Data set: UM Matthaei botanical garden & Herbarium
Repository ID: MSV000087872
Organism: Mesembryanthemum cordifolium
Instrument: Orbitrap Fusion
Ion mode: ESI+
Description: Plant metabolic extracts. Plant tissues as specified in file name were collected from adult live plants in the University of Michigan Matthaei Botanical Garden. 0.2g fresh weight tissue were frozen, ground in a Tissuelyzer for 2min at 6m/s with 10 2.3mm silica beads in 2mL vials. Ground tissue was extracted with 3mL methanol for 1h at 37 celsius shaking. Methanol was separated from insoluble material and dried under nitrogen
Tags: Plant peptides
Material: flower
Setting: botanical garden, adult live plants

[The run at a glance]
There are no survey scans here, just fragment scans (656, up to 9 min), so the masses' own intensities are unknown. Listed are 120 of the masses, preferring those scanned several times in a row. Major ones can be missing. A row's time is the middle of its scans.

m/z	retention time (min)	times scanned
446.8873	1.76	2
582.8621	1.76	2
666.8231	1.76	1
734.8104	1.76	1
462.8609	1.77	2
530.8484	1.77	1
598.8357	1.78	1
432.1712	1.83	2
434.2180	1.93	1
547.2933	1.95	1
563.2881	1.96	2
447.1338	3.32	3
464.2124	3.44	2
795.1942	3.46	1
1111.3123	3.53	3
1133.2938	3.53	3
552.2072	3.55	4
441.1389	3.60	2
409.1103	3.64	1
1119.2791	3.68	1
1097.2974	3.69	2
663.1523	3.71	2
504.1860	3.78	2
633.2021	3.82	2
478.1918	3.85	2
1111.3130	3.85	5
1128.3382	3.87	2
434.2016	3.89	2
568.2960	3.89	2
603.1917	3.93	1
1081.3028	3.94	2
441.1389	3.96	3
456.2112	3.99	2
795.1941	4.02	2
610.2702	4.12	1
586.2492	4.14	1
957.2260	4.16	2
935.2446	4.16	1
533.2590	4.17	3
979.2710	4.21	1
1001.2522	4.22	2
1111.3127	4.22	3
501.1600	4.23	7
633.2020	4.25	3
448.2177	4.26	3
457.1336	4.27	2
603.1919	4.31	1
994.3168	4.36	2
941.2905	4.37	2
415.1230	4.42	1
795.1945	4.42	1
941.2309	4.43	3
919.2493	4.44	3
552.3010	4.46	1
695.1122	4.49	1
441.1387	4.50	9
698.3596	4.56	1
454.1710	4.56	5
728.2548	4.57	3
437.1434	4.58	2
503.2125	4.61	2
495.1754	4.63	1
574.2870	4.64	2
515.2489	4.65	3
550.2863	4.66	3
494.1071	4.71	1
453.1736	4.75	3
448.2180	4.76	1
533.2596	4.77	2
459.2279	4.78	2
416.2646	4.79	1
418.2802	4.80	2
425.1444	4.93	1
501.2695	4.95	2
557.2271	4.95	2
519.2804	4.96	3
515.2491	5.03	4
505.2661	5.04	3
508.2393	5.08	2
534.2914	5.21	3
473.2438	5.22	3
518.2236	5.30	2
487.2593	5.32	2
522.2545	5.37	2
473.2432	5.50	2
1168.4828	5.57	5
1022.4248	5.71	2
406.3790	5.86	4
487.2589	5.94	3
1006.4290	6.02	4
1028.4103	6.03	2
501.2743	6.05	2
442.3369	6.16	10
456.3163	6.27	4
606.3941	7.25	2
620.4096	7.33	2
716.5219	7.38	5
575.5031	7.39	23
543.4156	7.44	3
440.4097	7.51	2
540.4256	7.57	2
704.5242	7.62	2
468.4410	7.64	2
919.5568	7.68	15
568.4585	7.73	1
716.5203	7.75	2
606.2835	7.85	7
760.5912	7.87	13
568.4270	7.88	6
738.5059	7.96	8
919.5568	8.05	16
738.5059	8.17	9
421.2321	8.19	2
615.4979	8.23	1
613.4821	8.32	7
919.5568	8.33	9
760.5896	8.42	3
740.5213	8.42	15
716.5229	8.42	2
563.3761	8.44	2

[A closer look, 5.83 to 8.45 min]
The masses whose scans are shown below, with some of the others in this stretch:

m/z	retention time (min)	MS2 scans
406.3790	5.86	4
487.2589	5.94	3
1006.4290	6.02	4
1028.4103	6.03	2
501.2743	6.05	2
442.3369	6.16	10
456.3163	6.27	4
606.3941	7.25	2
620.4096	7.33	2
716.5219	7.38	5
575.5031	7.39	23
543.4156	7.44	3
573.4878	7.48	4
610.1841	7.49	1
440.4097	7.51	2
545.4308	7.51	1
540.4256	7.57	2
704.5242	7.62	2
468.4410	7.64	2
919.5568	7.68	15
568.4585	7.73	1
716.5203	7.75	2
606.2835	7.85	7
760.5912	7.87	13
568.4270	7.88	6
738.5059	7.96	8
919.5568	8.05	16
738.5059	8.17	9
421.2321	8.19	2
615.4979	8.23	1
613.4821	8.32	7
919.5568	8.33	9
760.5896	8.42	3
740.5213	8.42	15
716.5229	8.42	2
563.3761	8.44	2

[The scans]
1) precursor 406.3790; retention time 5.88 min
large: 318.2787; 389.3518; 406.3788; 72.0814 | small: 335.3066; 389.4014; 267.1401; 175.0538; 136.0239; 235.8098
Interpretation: Probably FA 18:3 amide of spermidine, C25H47N3O, as [M+H]+. (p = 0.72).
Annotated peaks:
406.3788 C25H48N3O+ precursor
389.3518 C25H45N2O+
335.3066 C21H39N2O+
318.2787 C21H36NO+
72.0814 C4H10N+

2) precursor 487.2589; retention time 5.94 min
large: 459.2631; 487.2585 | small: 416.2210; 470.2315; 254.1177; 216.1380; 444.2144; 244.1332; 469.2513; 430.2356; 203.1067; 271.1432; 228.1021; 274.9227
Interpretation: Best ion formula, uncertain: C30H35N2O4+. (p = 0.56).
Annotated peaks:
487.2585 C30H35N2O4+ precursor
470.2315 C30H32NO4+
469.2513 C30H33N2O3+
459.2631 C29H35N2O3+
416.2210 C27H30NO3+
254.1177 C16H16NO2+
244.1332 C15H18NO2+
216.1380 C14H18NO+

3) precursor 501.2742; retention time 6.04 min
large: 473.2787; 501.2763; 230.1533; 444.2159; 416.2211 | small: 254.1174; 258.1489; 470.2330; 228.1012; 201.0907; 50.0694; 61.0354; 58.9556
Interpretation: Best ion formula, uncertain: C31H37N2O4+. (p = 0.54).
Annotated peaks:
501.2763 C31H37N2O4+ precursor
473.2787 C30H37N2O3+
470.2330 C30H32NO4+
444.2159 C28H30NO4+
416.2211 C27H30NO3+
258.1489 C16H20NO2+
254.1174 C16H16NO2+
230.1533 C15H20NO+
228.1012 C14H14NO2+
201.0907 C13H13O2+

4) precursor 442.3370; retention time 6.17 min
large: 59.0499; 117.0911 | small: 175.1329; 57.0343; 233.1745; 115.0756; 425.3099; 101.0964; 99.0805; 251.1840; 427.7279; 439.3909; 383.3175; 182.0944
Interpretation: Likely PPG (7), CC(O)COC(C)COC(C)COC(C)COC(C)COC(C)COC(C)CO (C21H44O8, [M+NH4]+). (p = 0.86). Likely class: Organooxygen compounds.
Annotated peaks:
425.3099 C21H45O8+
233.1745 C12H25O4+
175.1329 C9H19O3+
117.0911 C6H13O2+
115.0756 C6H11O2+
59.0499 C3H7O+
57.0343 C3H5O+
Candidates for C21H44O8 [M+NH4]+, with the chance of each:
PPG (7), CC(O)COC(C)COC(C)COC(C)COC(C)COC(C)COC(C)CO (86%)
CC(O)COCC(C)OCC(C)OCC(C)OCC(C)OCC(C)OCC(C)O (3%)
something else (11%)

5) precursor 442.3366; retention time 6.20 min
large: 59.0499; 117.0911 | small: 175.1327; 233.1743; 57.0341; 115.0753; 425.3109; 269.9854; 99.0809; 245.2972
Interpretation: Likely PPG (7), CC(O)COC(C)COC(C)COC(C)COC(C)COC(C)COC(C)CO (C21H44O8, [M+NH4]+). (p = 0.86). Likely class: Organooxygen compounds.
Annotated peaks:
425.3109 C21H45O8+
233.1743 C12H25O4+
175.1327 C9H19O3+
117.0911 C6H13O2+
115.0753 C6H11O2+
59.0499 C3H7O+
57.0341 C3H5O+
Candidates for C21H44O8 [M+NH4]+, with the chance of each:
PPG (7), CC(O)COC(C)COC(C)COC(C)COC(C)COC(C)COC(C)CO (86%)
CC(O)COCC(C)OCC(C)OCC(C)OCC(C)OCC(C)OCC(C)O (3%)
something else (11%)

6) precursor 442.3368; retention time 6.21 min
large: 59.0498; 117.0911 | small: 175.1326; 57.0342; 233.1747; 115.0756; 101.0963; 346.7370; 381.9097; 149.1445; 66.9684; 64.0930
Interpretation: Likely PPG (7), CC(O)COC(C)COC(C)COC(C)COC(C)COC(C)COC(C)CO (C21H44O8, [M+NH4]+). (p = 0.86). Likely class: Organooxygen compounds.
Annotated peaks:
233.1747 C12H25O4+
175.1326 C9H19O3+
117.0911 C6H13O2+
115.0756 C6H11O2+
59.0498 C3H7O+
57.0342 C3H5O+
Candidates for C21H44O8 [M+NH4]+, with the chance of each:
PPG (7), CC(O)COC(C)COC(C)COC(C)COC(C)COC(C)COC(C)CO (86%)
CC(O)COCC(C)OCC(C)OCC(C)OCC(C)OCC(C)OCC(C)O (3%)
something else (11%)

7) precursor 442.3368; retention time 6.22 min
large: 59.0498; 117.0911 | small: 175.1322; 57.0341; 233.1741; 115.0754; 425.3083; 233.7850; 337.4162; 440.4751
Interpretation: Likely PPG (7), CC(O)COC(C)COC(C)COC(C)COC(C)COC(C)COC(C)CO (C21H44O8, [M+NH4]+). (p = 0.86). Likely class: Organooxygen compounds.
Annotated peaks:
233.1741 C12H25O4+
175.1322 C9H19O3+
117.0911 C6H13O2+
115.0754 C6H11O2+
59.0498 C3H7O+
57.0341 C3H5O+
Candidates for C21H44O8 [M+NH4]+, with the chance of each:
PPG (7), CC(O)COC(C)COC(C)COC(C)COC(C)COC(C)COC(C)CO (86%)
CC(O)COCC(C)OCC(C)OCC(C)OCC(C)OCC(C)OCC(C)O (3%)
something else (11%)

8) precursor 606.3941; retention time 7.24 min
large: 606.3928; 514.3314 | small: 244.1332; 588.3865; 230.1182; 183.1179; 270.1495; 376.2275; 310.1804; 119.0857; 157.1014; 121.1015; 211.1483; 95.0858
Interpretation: Ranked ion formulas (unconfirmed): C41H52NO3+ 0.51. Assuming C41H52NO3+: assigned product ions: 588.3865 C41H50NO2+, 514.3314 C34H44NO3+, 376.2275 C25H30NO2+, 310.1804 C20H24NO2+, 270.1495 C17H20NO2+, 244.1332 C15H18NO2+, 230.1182 C14H16NO2+, 211.1483 C16H19+, 183.1179 C14H15+, 157.1014 C12H13+, 121.1015 C9H13+, 119.0857 C9H11+, 95.0858 C7H11+. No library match.

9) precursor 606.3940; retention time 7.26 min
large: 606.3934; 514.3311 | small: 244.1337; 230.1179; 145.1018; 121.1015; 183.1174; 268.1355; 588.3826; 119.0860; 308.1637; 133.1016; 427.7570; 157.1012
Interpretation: Best ion formula, uncertain: C33H56N3O5S+. (p = 0.57).
Annotated peaks:
606.3934 C33H56N3O5S+ precursor
588.3826 C33H54N3O4S+
514.3311 C26H48N3O5S+
268.1355 C14H22NO2S+
244.1337 C15H18NO2+
230.1179 C14H16NO2+
183.1174 C14H15+
157.1012 C12H13+
145.1018 C11H13+
133.1016 C10H13+
121.1015 C9H13+
119.0860 C9H11+

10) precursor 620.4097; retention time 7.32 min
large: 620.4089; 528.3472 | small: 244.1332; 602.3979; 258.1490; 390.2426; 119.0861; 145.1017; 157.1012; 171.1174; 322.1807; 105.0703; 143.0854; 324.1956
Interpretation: Mass differences fit H2O to 602.3979. Ranked ion formulas (unconfirmed): C42H54NO3+ 0.83. Assuming C42H54NO3+: peaks explained: 602.3979 C42H52NO2+, 528.3472 C35H46NO3+, 390.2426 C26H32NO2+, 324.1956 C21H26NO2+, 322.1807 C21H24NO2+, 258.1490 C16H20NO2+, 244.1332 C15H18NO2+, 171.1174 C13H15+, 157.1012 C12H13+, 145.1017 C11H13+, 143.0854 C11H11+, 119.0861 C9H11+, 105.0703 C8H9+. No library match.

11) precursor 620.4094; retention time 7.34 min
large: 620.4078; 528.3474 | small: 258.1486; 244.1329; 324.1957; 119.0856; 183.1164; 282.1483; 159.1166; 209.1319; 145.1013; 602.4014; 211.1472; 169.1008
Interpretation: Mass differences fit H2O to 602.4014. Ranked ion formulas (unconfirmed): C42H54NO3+ 0.68. Assuming C42H54NO3+: assigned product ions: 602.4014 C42H52NO2+, 528.3474 C35H46NO3+, 324.1957 C21H26NO2+, 282.1483 C18H20NO2+, 258.1486 C16H20NO2+, 244.1329 C15H18NO2+, 209.1319 C16H17+, 183.1164 C14H15+, 169.1008 C13H13+, 159.1166 C12H15+, 145.1013 C11H13+, 119.0856 C9H11+. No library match.

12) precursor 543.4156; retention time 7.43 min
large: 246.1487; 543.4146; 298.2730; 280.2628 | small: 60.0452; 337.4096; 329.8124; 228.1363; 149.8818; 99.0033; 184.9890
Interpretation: Best ion formula, uncertain: C33H55N2O4+. (p = 0.68).
Annotated peaks:
543.4146 C33H55N2O4+ precursor
298.2730 C18H36NO2+
280.2628 C18H34NO+
246.1487 C15H20NO2+
60.0452 C2H6NO+

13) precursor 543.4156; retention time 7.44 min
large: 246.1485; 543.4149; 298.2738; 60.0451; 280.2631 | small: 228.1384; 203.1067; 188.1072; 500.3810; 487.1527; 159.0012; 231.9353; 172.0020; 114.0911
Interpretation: Best ion formula, uncertain: C33H55N2O4+. (p = 0.68).
Annotated peaks:
543.4149 C33H55N2O4+ precursor
298.2738 C18H36NO2+
280.2631 C18H34NO+
246.1485 C15H20NO2+
228.1384 C15H18NO+
203.1067 C13H15O2+
60.0451 C2H6NO+

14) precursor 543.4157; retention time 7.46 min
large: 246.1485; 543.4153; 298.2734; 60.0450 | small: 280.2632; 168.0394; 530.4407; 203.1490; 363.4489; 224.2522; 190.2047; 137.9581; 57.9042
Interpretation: Best ion formula, uncertain: C33H55N2O4+. (p = 0.68).
Annotated peaks:
543.4153 C33H55N2O4+ precursor
298.2734 C18H36NO2+
280.2632 C18H34NO+
246.1485 C15H20NO2+
60.0450 C2H6NO+

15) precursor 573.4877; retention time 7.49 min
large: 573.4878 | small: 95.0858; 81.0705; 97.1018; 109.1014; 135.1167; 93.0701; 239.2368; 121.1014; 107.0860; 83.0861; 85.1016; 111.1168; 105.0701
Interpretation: Best ion formula, uncertain: C37H65O4+.
Annotated peaks:
573.4878 C37H65O4+ precursor
239.2368 C16H31O+
135.1167 C10H15+
121.1014 C9H13+
111.1168 C8H15+
109.1014 C8H13+
107.0860 C8H11+
105.0701 C8H9+
97.1018 C7H13+
95.0858 C7H11+
93.0701 C7H9+
85.1016 C6H13+
83.0861 C6H11+
81.0705 C6H9+

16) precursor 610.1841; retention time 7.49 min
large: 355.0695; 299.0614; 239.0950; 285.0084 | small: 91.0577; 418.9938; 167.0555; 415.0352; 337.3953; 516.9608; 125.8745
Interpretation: Likely siloxane background ion. (p = 0.95)

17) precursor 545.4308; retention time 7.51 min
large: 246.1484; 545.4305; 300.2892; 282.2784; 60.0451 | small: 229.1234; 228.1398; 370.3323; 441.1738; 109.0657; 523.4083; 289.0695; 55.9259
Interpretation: Best ion formula, uncertain: C33H57N2O4+. (p = 0.61).
Annotated peaks:
545.4305 C33H57N2O4+ precursor
300.2892 C18H38NO2+
282.2784 C18H36NO+
246.1484 C15H20NO2+
229.1234 C15H17O2+
60.0451 C2H6NO+

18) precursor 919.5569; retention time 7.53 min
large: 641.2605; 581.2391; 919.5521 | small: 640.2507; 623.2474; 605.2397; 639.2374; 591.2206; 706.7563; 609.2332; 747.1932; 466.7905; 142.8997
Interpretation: Likely formula C55H74N4O8 ([M+H]+, ion C55H75N4O8+). (p = 0.81). Likely class: Tetrapyrroles and derivatives.
Annotated peaks:
919.5521 C55H75N4O8+ precursor
641.2605 C35H37N4O8+
640.2507 C35H36N4O8+•
623.2474 C35H35N4O7+
609.2332 C34H33N4O7+
605.2397 C35H33N4O6+
581.2391 C33H33N4O6+
Candidates for C55H74N4O8 [M+H]+, with the chance of each:
CCC1=C(C=O)c2cc3[nH]c(cc4nc(c5c6[nH]c(cc1n2)c(C)c6C(=O)C5C(=O)OC)C(CCC(=O)OCC=C(C)CCCC(C)CCCC(C)CCCC(C)C)C4C)c(C)c3C(O)CO (in silico) (12%)
CCC1=C(C)C2=CC3=NC(=C(C)C3=C(C)O)C=C3NC(=C4C5=NC(=CC1=N2)C(C)=C5C(=O)OC4(O)C(=O)OC)C(CCC(=O)OCC=C(C)CCCC(C)CCCC(C)CCCC(C)C)C3C (6%)
something else (82%)

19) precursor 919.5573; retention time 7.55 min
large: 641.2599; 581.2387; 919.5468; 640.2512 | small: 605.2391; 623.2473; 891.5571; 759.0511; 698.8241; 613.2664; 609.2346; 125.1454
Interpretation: Likely formula C55H74N4O8 ([M+H]+, ion C55H75N4O8+). (p = 0.82). Likely class: Tetrapyrroles and derivatives.
Annotated peaks:
641.2599 C35H37N4O8+
640.2512 C35H36N4O8+•
613.2664 C34H37N4O7+
609.2346 C34H33N4O7+
605.2391 C35H33N4O6+
581.2387 C33H33N4O6+
Candidates for C55H74N4O8 [M+H]+, with the chance of each:
CCC1=C(C=O)c2cc3[nH]c(cc4nc(c5c6[nH]c(cc1n2)c(C)c6C(=O)C5C(=O)OC)C(CCC(=O)OCC=C(C)CCCC(C)CCCC(C)CCCC(C)C)C4C)c(C)c3C(O)CO (in silico) (12%)
CCC1=C(C)C2=CC3=NC(=C(C)C3=C(C)O)C=C3NC(=C4C5=NC(=CC1=N2)C(C)=C5C(=O)OC4(O)C(=O)OC)C(CCC(=O)OCC=C(C)CCCC(C)CCCC(C)CCCC(C)C)C3C (6%)
something else (82%)

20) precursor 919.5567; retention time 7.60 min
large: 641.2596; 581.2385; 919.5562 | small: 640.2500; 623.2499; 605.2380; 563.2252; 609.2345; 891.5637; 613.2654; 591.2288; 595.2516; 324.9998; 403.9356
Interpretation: Likely formula C55H74N4O8 ([M+H]+, ion C55H75N4O8+). (p = 0.82). Likely class: Tetrapyrroles and derivatives.
Annotated peaks:
919.5562 C55H75N4O8+ precursor
891.5637 C54H75N4O7+
641.2596 C35H37N4O8+
623.2499 C35H35N4O7+
613.2654 C34H37N4O7+
609.2345 C34H33N4O7+
605.2380 C35H33N4O6+
581.2385 C33H33N4O6+
563.2252 C30H33N3O8+•
Candidates for C55H74N4O8 [M+H]+, with the chance of each:
CCC1=C(C=O)c2cc3[nH]c(cc4nc(c5c6[nH]c(cc1n2)c(C)c6C(=O)C5C(=O)OC)C(CCC(=O)OCC=C(C)CCCC(C)CCCC(C)CCCC(C)C)C4C)c(C)c3C(O)CO (in silico) (12%)
CCC1=C(C)C2=CC3=NC(=C(C)C3=C(C)O)C=C3NC(=C4C5=NC(=CC1=N2)C(C)=C5C(=O)OC4(O)C(=O)OC)C(CCC(=O)OCC=C(C)CCCC(C)CCCC(C)CCCC(C)C)C3C (6%)
something else (82%)

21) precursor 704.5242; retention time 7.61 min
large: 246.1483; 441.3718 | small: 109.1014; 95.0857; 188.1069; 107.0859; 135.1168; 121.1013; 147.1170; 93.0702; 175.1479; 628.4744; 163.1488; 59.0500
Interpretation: Ranked ion formulas (unconfirmed): C38H75NO8P+ 0.61; C45H70NO5+ 0.26. If right, neutral C38H74NO8P, [M+H]+. Assuming C38H75NO8P+: fragments: 246.1483 C15H20NO2+, 188.1069 C12H14NO+, 175.1479 C13H19+, 163.1488 C12H19+, 147.1170 C11H15+, 135.1168 C10H15+, 121.1013 C9H13+, 109.1014 C8H13+, 107.0859 C8H11+, 95.0857 C7H11+, 93.0702 C7H9+, 59.0500 C3H7O+. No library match.

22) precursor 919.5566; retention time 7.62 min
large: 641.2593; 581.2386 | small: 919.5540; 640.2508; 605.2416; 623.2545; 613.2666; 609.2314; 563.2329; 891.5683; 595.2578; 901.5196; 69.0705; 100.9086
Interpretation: Likely formula C55H74N4O8 ([M+H]+, ion C55H75N4O8+). (p = 0.82). Likely class: Tetrapyrroles and derivatives.
Annotated peaks:
919.5540 C55H75N4O8+ precursor
891.5683 C54H75N4O7+
641.2593 C35H37N4O8+
640.2508 C35H36N4O8+•
623.2545 C37H37NO8+•
613.2666 C34H37N4O7+
605.2416 C35H33N4O6+
581.2386 C33H33N4O6+
Candidates for C55H74N4O8 [M+H]+, with the chance of each:
CCC1=C(C=O)c2cc3[nH]c(cc4nc(c5c6[nH]c(cc1n2)c(C)c6C(=O)C5C(=O)OC)C(CCC(=O)OCC=C(C)CCCC(C)CCCC(C)CCCC(C)C)C4C)c(C)c3C(O)CO (in silico) (12%)
CCC1=C(C)C2=CC3=NC(=C(C)C3=C(C)O)C=C3NC(=C4C5=NC(=CC1=N2)C(C)=C5C(=O)OC4(O)C(=O)OC)C(CCC(=O)OCC=C(C)CCCC(C)CCCC(C)CCCC(C)C)C3C (6%)
something else (82%)

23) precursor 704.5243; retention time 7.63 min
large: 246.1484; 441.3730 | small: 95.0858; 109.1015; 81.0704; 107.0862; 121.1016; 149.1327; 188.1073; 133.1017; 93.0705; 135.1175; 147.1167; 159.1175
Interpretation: Ranked ion formulas (unconfirmed): C38H75NO8P+ 0.51; C45H70NO5+ 0.35. If right, neutral C38H74NO8P, [M+H]+. Assuming C38H75NO8P+: assigned ions: 246.1484 C15H20NO2+, 188.1073 C12H14NO+, 159.1175 C12H15+, 149.1327 C11H17+, 147.1167 C11H15+, 135.1175 C10H15+, 133.1017 C10H13+, 121.1016 C9H13+, 109.1015 C8H13+, 107.0862 C8H11+, 95.0858 C7H11+, 93.0705 C7H9+, 81.0704 C6H9+. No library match.

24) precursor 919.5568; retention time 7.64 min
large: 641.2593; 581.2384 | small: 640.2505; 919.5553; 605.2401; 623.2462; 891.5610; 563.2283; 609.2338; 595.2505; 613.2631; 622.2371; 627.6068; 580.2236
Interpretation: Likely formula C55H74N4O8 ([M+H]+, ion C55H75N4O8+). (p = 0.82). Likely class: Tetrapyrroles and derivatives.
Annotated peaks:
919.5553 C55H75N4O8+ precursor
891.5610 C54H75N4O7+
641.2593 C35H37N4O8+
640.2505 C35H36N4O8+•
609.2338 C34H33N4O7+
605.2401 C35H33N4O6+
581.2384 C33H33N4O6+
563.2283 C33H31N4O5+
Candidates for C55H74N4O8 [M+H]+, with the chance of each:
CCC1=C(C=O)c2cc3[nH]c(cc4nc(c5c6[nH]c(cc1n2)c(C)c6C(=O)C5C(=O)OC)C(CCC(=O)OCC=C(C)CCCC(C)CCCC(C)CCCC(C)C)C4C)c(C)c3C(O)CO (in silico) (12%)
CCC1=C(C)C2=CC3=NC(=C(C)C3=C(C)O)C=C3NC(=C4C5=NC(=CC1=N2)C(C)=C5C(=O)OC4(O)C(=O)OC)C(CCC(=O)OCC=C(C)CCCC(C)CCCC(C)CCCC(C)C)C3C (6%)
something else (82%)

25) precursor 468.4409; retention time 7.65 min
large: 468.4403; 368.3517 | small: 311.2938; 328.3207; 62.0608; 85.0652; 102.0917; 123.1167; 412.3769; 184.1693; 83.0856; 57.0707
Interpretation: Likely CCCCCCCCCCCCCCCCCC(=O)OCCN1C(C)(C)CC(O)CC1(C)C or a close isomer (C29H57NO3, [M+H]+). (p = 0.71). Likely class: Fatty Acyls.
Annotated peaks:
468.4403 C29H58NO3+ precursor
368.3517 C23H46NO2+
328.3207 C20H42NO2+
311.2938 C20H39O2+
102.0917 C5H12NO+
85.0652 C5H9O+
62.0608 C2H8NO+

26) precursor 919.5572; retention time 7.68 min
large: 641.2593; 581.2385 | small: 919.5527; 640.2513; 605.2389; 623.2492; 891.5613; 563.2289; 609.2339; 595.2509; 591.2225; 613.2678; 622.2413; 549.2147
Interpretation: Likely formula C55H74N4O8 ([M+H]+, ion C55H75N4O8+). (p = 0.82). Likely class: Tetrapyrroles and derivatives.
Annotated peaks:
919.5527 C55H75N4O8+ precursor
891.5613 C54H75N4O7+
641.2593 C35H37N4O8+
640.2513 C35H36N4O8+•
623.2492 C35H35N4O7+
609.2339 C34H33N4O7+
605.2389 C35H33N4O6+
581.2385 C33H33N4O6+
563.2289 C33H31N4O5+
Candidates for C55H74N4O8 [M+H]+, with the chance of each:
CCC1=C(C=O)c2cc3[nH]c(cc4nc(c5c6[nH]c(cc1n2)c(C)c6C(=O)C5C(=O)OC)C(CCC(=O)OCC=C(C)CCCC(C)CCCC(C)CCCC(C)C)C4C)c(C)c3C(O)CO (in silico) (12%)
CCC1=C(C)C2=CC3=NC(=C(C)C3=C(C)O)C=C3NC(=C4C5=NC(=CC1=N2)C(C)=C5C(=O)OC4(O)C(=O)OC)C(CCC(=O)OCC=C(C)CCCC(C)CCCC(C)CCCC(C)C)C3C (6%)
something else (82%)

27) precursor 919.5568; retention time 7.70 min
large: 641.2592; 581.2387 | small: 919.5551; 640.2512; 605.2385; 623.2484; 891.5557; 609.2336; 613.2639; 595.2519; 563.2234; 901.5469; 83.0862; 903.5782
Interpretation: Likely formula C55H74N4O8 ([M+H]+, ion C55H75N4O8+). (p = 0.82). Likely class: Tetrapyrroles and derivatives.
Annotated peaks:
919.5551 C55H75N4O8+ precursor
641.2592 C35H37N4O8+
640.2512 C35H36N4O8+•
623.2484 C35H35N4O7+
613.2639 C34H37N4O7+
609.2336 C34H33N4O7+
605.2385 C35H33N4O6+
581.2387 C33H33N4O6+
Candidates for C55H74N4O8 [M+H]+, with the chance of each:
CCC1=C(C=O)c2cc3[nH]c(cc4nc(c5c6[nH]c(cc1n2)c(C)c6C(=O)C5C(=O)OC)C(CCC(=O)OCC=C(C)CCCC(C)CCCC(C)CCCC(C)C)C4C)c(C)c3C(O)CO (in silico) (12%)
CCC1=C(C)C2=CC3=NC(=C(C)C3=C(C)O)C=C3NC(=C4C5=NC(=CC1=N2)C(C)=C5C(=O)OC4(O)C(=O)OC)C(CCC(=O)OCC=C(C)CCCC(C)CCCC(C)CCCC(C)C)C3C (6%)
something else (82%)

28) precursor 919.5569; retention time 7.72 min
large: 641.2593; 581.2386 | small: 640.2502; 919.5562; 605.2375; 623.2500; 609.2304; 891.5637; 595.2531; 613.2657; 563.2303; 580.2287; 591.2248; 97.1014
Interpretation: Likely formula C55H74N4O8 ([M+H]+, ion C55H75N4O8+). (p = 0.82). Likely class: Tetrapyrroles and derivatives.
Annotated peaks:
919.5562 C55H75N4O8+ precursor
891.5637 C54H75N4O7+
641.2593 C35H37N4O8+
640.2502 C35H36N4O8+•
623.2500 C35H35N4O7+
613.2657 C34H37N4O7+
605.2375 C35H33N4O6+
595.2531 C34H35N4O6+
581.2386 C33H33N4O6+
563.2303 C33H31N4O5+
Candidates for C55H74N4O8 [M+H]+, with the chance of each:
CCC1=C(C=O)c2cc3[nH]c(cc4nc(c5c6[nH]c(cc1n2)c(C)c6C(=O)C5C(=O)OC)C(CCC(=O)OCC=C(C)CCCC(C)CCCC(C)CCCC(C)C)C4C)c(C)c3C(O)CO (in silico) (12%)
CCC1=C(C)C2=CC3=NC(=C(C)C3=C(C)O)C=C3NC(=C4C5=NC(=CC1=N2)C(C)=C5C(=O)OC4(O)C(=O)OC)C(CCC(=O)OCC=C(C)CCCC(C)CCCC(C)CCCC(C)C)C3C (6%)
something else (82%)

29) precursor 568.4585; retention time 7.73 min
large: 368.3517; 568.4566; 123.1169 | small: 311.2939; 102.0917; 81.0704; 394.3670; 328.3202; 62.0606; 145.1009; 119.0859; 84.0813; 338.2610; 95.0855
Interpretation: Likely formula C33H61NO6 ([M+H]+, ion C33H62NO6+). (p = 0.97). Likely class: Fatty Acyls.
Annotated peaks:
568.4566 C33H62NO6+ precursor
394.3670 C25H48NO2+
368.3517 C23H46NO2+
311.2939 C20H39O2+
123.1169 C9H15+
102.0917 C5H12NO+
81.0704 C6H9+
Candidates for C33H61NO6 [M+H]+, with the chance of each:
CCCCCCCCCCCCCCCCCC(=O)OCCN1C(C)(C)CC(OC(=O)CCC(=O)O)CC1(C)C (in silico) (22%)
something else (78%)

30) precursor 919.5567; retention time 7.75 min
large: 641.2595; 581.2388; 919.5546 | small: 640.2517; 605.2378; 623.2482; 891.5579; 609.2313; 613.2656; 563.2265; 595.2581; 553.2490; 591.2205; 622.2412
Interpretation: Likely formula C55H74N4O8 ([M+H]+, ion C55H75N4O8+). (p = 0.82). Likely class: Tetrapyrroles and derivatives.
Annotated peaks:
919.5546 C55H75N4O8+ precursor
641.2595 C35H37N4O8+
640.2517 C35H36N4O8+•
623.2482 C35H35N4O7+
613.2656 C34H37N4O7+
605.2378 C35H33N4O6+
581.2388 C33H33N4O6+
Candidates for C55H74N4O8 [M+H]+, with the chance of each:
CCC1=C(C=O)c2cc3[nH]c(cc4nc(c5c6[nH]c(cc1n2)c(C)c6C(=O)C5C(=O)OC)C(CCC(=O)OCC=C(C)CCCC(C)CCCC(C)CCCC(C)C)C4C)c(C)c3C(O)CO (in silico) (12%)
CCC1=C(C)C2=CC3=NC(=C(C)C3=C(C)O)C=C3NC(=C4C5=NC(=CC1=N2)C(C)=C5C(=O)OC4(O)C(=O)OC)C(CCC(=O)OCC=C(C)CCCC(C)CCCC(C)CCCC(C)C)C3C (6%)
something else (82%)

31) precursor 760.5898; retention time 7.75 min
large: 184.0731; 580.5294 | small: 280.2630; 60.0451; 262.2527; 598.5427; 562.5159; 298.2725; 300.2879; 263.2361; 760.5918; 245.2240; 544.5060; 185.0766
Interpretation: Mass differences fit C6H12O6 to 580.5294. Low-mass fragments fit 60.0451 C2H6NO+. No formula scored well. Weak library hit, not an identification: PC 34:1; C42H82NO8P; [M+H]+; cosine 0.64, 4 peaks.

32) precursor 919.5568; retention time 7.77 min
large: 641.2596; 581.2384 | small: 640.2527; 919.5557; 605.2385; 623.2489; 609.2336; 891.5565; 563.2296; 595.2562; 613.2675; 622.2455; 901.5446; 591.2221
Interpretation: Likely formula C55H74N4O8 ([M+H]+, ion C55H75N4O8+). (p = 0.82). Likely class: Tetrapyrroles and derivatives.
Annotated peaks:
919.5557 C55H75N4O8+ precursor
641.2596 C35H37N4O8+
640.2527 C35H36N4O8+•
623.2489 C35H35N4O7+
613.2675 C34H37N4O7+
609.2336 C34H33N4O7+
605.2385 C35H33N4O6+
595.2562 C34H35N4O6+
581.2384 C33H33N4O6+
563.2296 C33H31N4O5+
Candidates for C55H74N4O8 [M+H]+, with the chance of each:
CCC1=C(C=O)c2cc3[nH]c(cc4nc(c5c6[nH]c(cc1n2)c(C)c6C(=O)C5C(=O)OC)C(CCC(=O)OCC=C(C)CCCC(C)CCCC(C)CCCC(C)C)C4C)c(C)c3C(O)CO (in silico) (12%)
CCC1=C(C)C2=CC3=NC(=C(C)C3=C(C)O)C=C3NC(=C4C5=NC(=CC1=N2)C(C)=C5C(=O)OC4(O)C(=O)OC)C(CCC(=O)OCC=C(C)CCCC(C)CCCC(C)CCCC(C)C)C3C (6%)
something else (82%)

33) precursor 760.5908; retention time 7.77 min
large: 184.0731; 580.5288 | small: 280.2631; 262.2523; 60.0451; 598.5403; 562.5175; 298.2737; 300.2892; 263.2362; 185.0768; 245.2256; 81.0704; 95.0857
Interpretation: Mass differences fit C6H10O5 to 598.5403, C6H12O6 to 580.5288. Low-mass fragments fit 60.0451 C2H6NO+. No formula scored well. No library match.

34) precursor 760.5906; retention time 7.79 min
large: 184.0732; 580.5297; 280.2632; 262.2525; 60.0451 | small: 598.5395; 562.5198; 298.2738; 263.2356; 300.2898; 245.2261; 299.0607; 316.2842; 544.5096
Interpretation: Mass differences fit C6H10O5 to 598.5395, C6H12O6 to 580.5297. Low-mass fragments fit 60.0451 C2H6NO+. No formula scored well. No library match.

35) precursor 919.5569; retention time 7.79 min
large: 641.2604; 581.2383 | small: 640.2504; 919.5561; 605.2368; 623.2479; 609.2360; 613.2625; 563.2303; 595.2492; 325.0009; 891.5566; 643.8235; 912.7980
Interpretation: Likely formula C55H74N4O8 ([M+H]+, ion C55H75N4O8+). (p = 0.82). Likely class: Tetrapyrroles and derivatives.
Annotated peaks:
919.5561 C55H75N4O8+ precursor
641.2604 C35H37N4O8+
640.2504 C35H36N4O8+•
623.2479 C35H35N4O7+
609.2360 C34H33N4O7+
581.2383 C33H33N4O6+
563.2303 C33H31N4O5+
Candidates for C55H74N4O8 [M+H]+, with the chance of each:
CCC1=C(C=O)c2cc3[nH]c(cc4nc(c5c6[nH]c(cc1n2)c(C)c6C(=O)C5C(=O)OC)C(CCC(=O)OCC=C(C)CCCC(C)CCCC(C)CCCC(C)C)C4C)c(C)c3C(O)CO (in silico) (12%)
CCC1=C(C)C2=CC3=NC(=C(C)C3=C(C)O)C=C3NC(=C4C5=NC(=CC1=N2)C(C)=C5C(=O)OC4(O)C(=O)OC)C(CCC(=O)OCC=C(C)CCCC(C)CCCC(C)CCCC(C)C)C3C (6%)
something else (82%)

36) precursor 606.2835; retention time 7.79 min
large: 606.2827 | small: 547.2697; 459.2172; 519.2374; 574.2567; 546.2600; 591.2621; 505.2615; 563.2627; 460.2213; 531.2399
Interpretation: Mass differences fit CH4O to 574.2567. Ranked ion formulas (unconfirmed): C31H45NO9P+ 0.08. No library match.

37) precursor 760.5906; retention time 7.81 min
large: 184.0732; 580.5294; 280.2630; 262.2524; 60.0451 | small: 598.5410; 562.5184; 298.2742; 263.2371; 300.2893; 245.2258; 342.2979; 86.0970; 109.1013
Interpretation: Mass differences fit C6H10O5 to 598.5410, C6H12O6 to 580.5294. Low-mass fragments fit 60.0451 C2H6NO+. No formula scored well. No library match.

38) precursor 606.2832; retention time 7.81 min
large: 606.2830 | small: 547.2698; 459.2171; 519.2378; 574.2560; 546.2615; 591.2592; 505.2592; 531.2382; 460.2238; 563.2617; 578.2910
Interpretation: Mass differences fit CH4O to 574.2560, C2H4O2 to 546.2615. Ranked ion formulas (unconfirmed): C31H45NO9P+ 0.12. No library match.

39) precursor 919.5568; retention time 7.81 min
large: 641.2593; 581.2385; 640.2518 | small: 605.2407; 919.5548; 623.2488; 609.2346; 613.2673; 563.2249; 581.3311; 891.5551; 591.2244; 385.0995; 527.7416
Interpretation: Likely formula C55H74N4O8 ([M+H]+, ion C55H75N4O8+). (p = 0.82). Likely class: Tetrapyrroles and derivatives.
Annotated peaks:
919.5548 C55H75N4O8+ precursor
641.2593 C35H37N4O8+
640.2518 C35H36N4O8+•
623.2488 C35H35N4O7+
613.2673 C34H37N4O7+
609.2346 C34H33N4O7+
605.2407 C35H33N4O6+
581.2385 C33H33N4O6+
Candidates for C55H74N4O8 [M+H]+, with the chance of each:
CCC1=C(C=O)c2cc3[nH]c(cc4nc(c5c6[nH]c(cc1n2)c(C)c6C(=O)C5C(=O)OC)C(CCC(=O)OCC=C(C)CCCC(C)CCCC(C)CCCC(C)C)C4C)c(C)c3C(O)CO (in silico) (12%)
CCC1=C(C)C2=CC3=NC(=C(C)C3=C(C)O)C=C3NC(=C4C5=NC(=CC1=N2)C(C)=C5C(=O)OC4(O)C(=O)OC)C(CCC(=O)OCC=C(C)CCCC(C)CCCC(C)CCCC(C)C)C3C (6%)
something else (82%)

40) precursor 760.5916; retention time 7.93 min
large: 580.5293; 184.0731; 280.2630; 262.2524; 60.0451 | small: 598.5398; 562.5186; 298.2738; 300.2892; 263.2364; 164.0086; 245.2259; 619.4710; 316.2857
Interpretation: Mass differences fit C6H10O5 to 598.5398, C6H12O6 to 580.5293. Low-mass fragments fit 60.0451 C2H6NO+. No formula scored well. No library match.

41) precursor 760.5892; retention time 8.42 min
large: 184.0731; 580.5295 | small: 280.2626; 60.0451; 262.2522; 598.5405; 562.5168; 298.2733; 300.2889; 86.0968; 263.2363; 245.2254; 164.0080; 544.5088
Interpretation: Fragments are those of a phosphatidylcholine. Mass fits PC 34:1, C42H82NO8P, as [M+H]+.
Annotated peaks:
598.5405 C36H72NO5+
580.5295 C36H70NO4+
300.2889 C18H38NO2+
298.2733 C18H36NO2+
280.2626 C18H34NO+
262.2522 C18H32N+
184.0731 C5H15NO4P+
60.0451 C2H6NO+

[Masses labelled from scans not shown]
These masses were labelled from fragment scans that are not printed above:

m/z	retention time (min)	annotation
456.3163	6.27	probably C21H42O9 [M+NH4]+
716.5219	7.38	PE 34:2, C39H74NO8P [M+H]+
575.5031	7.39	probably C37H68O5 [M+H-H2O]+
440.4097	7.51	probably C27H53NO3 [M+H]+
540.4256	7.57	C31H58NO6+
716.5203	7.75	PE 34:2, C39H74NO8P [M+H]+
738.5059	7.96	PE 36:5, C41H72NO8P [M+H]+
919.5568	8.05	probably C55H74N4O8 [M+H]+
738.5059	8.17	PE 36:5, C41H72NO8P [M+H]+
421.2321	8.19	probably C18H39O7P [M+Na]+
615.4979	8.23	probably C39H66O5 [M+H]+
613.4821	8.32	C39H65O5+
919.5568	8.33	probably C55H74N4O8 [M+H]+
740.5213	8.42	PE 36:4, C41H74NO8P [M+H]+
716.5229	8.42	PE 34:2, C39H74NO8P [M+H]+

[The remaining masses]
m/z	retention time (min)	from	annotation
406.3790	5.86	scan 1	likely FA 18:3 amide of spermidine, C25H47N3O [M+H]+
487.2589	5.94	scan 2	tentatively C30H35N2O4+
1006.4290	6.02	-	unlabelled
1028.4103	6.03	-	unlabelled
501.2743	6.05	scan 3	tentatively C31H37N2O4+
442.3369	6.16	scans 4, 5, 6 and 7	likely PPG (7), C21H44O8 [M+NH4]+, usually a lab contaminant
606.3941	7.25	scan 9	tentatively C33H56N3O5S+
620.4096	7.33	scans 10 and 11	unlabelled
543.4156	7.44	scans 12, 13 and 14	tentatively C33H55N2O4+
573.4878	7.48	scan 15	tentatively C37H65O4+
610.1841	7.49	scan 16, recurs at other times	probably a siloxane background ion (perhaps background, or a peak's tail)
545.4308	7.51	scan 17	tentatively C33H57N2O4+
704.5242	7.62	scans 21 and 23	unlabelled
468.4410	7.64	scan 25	likely CCCCCCCCCCCCCCCCCC(=O)OCCN1C(C)(C)CC(O)CC1(C)C or an isomer, C29H57NO3 [M+H]+, usually a lab contaminant
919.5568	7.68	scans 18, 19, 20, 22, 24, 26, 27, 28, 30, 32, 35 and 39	probably C55H74N4O8 [M+H]+
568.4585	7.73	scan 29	probably C33H61NO6 [M+H]+
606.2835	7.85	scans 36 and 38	unlabelled
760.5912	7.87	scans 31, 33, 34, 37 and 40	unlabelled
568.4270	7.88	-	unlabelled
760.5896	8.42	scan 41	PC 34:1, C42H82NO8P [M+H]+
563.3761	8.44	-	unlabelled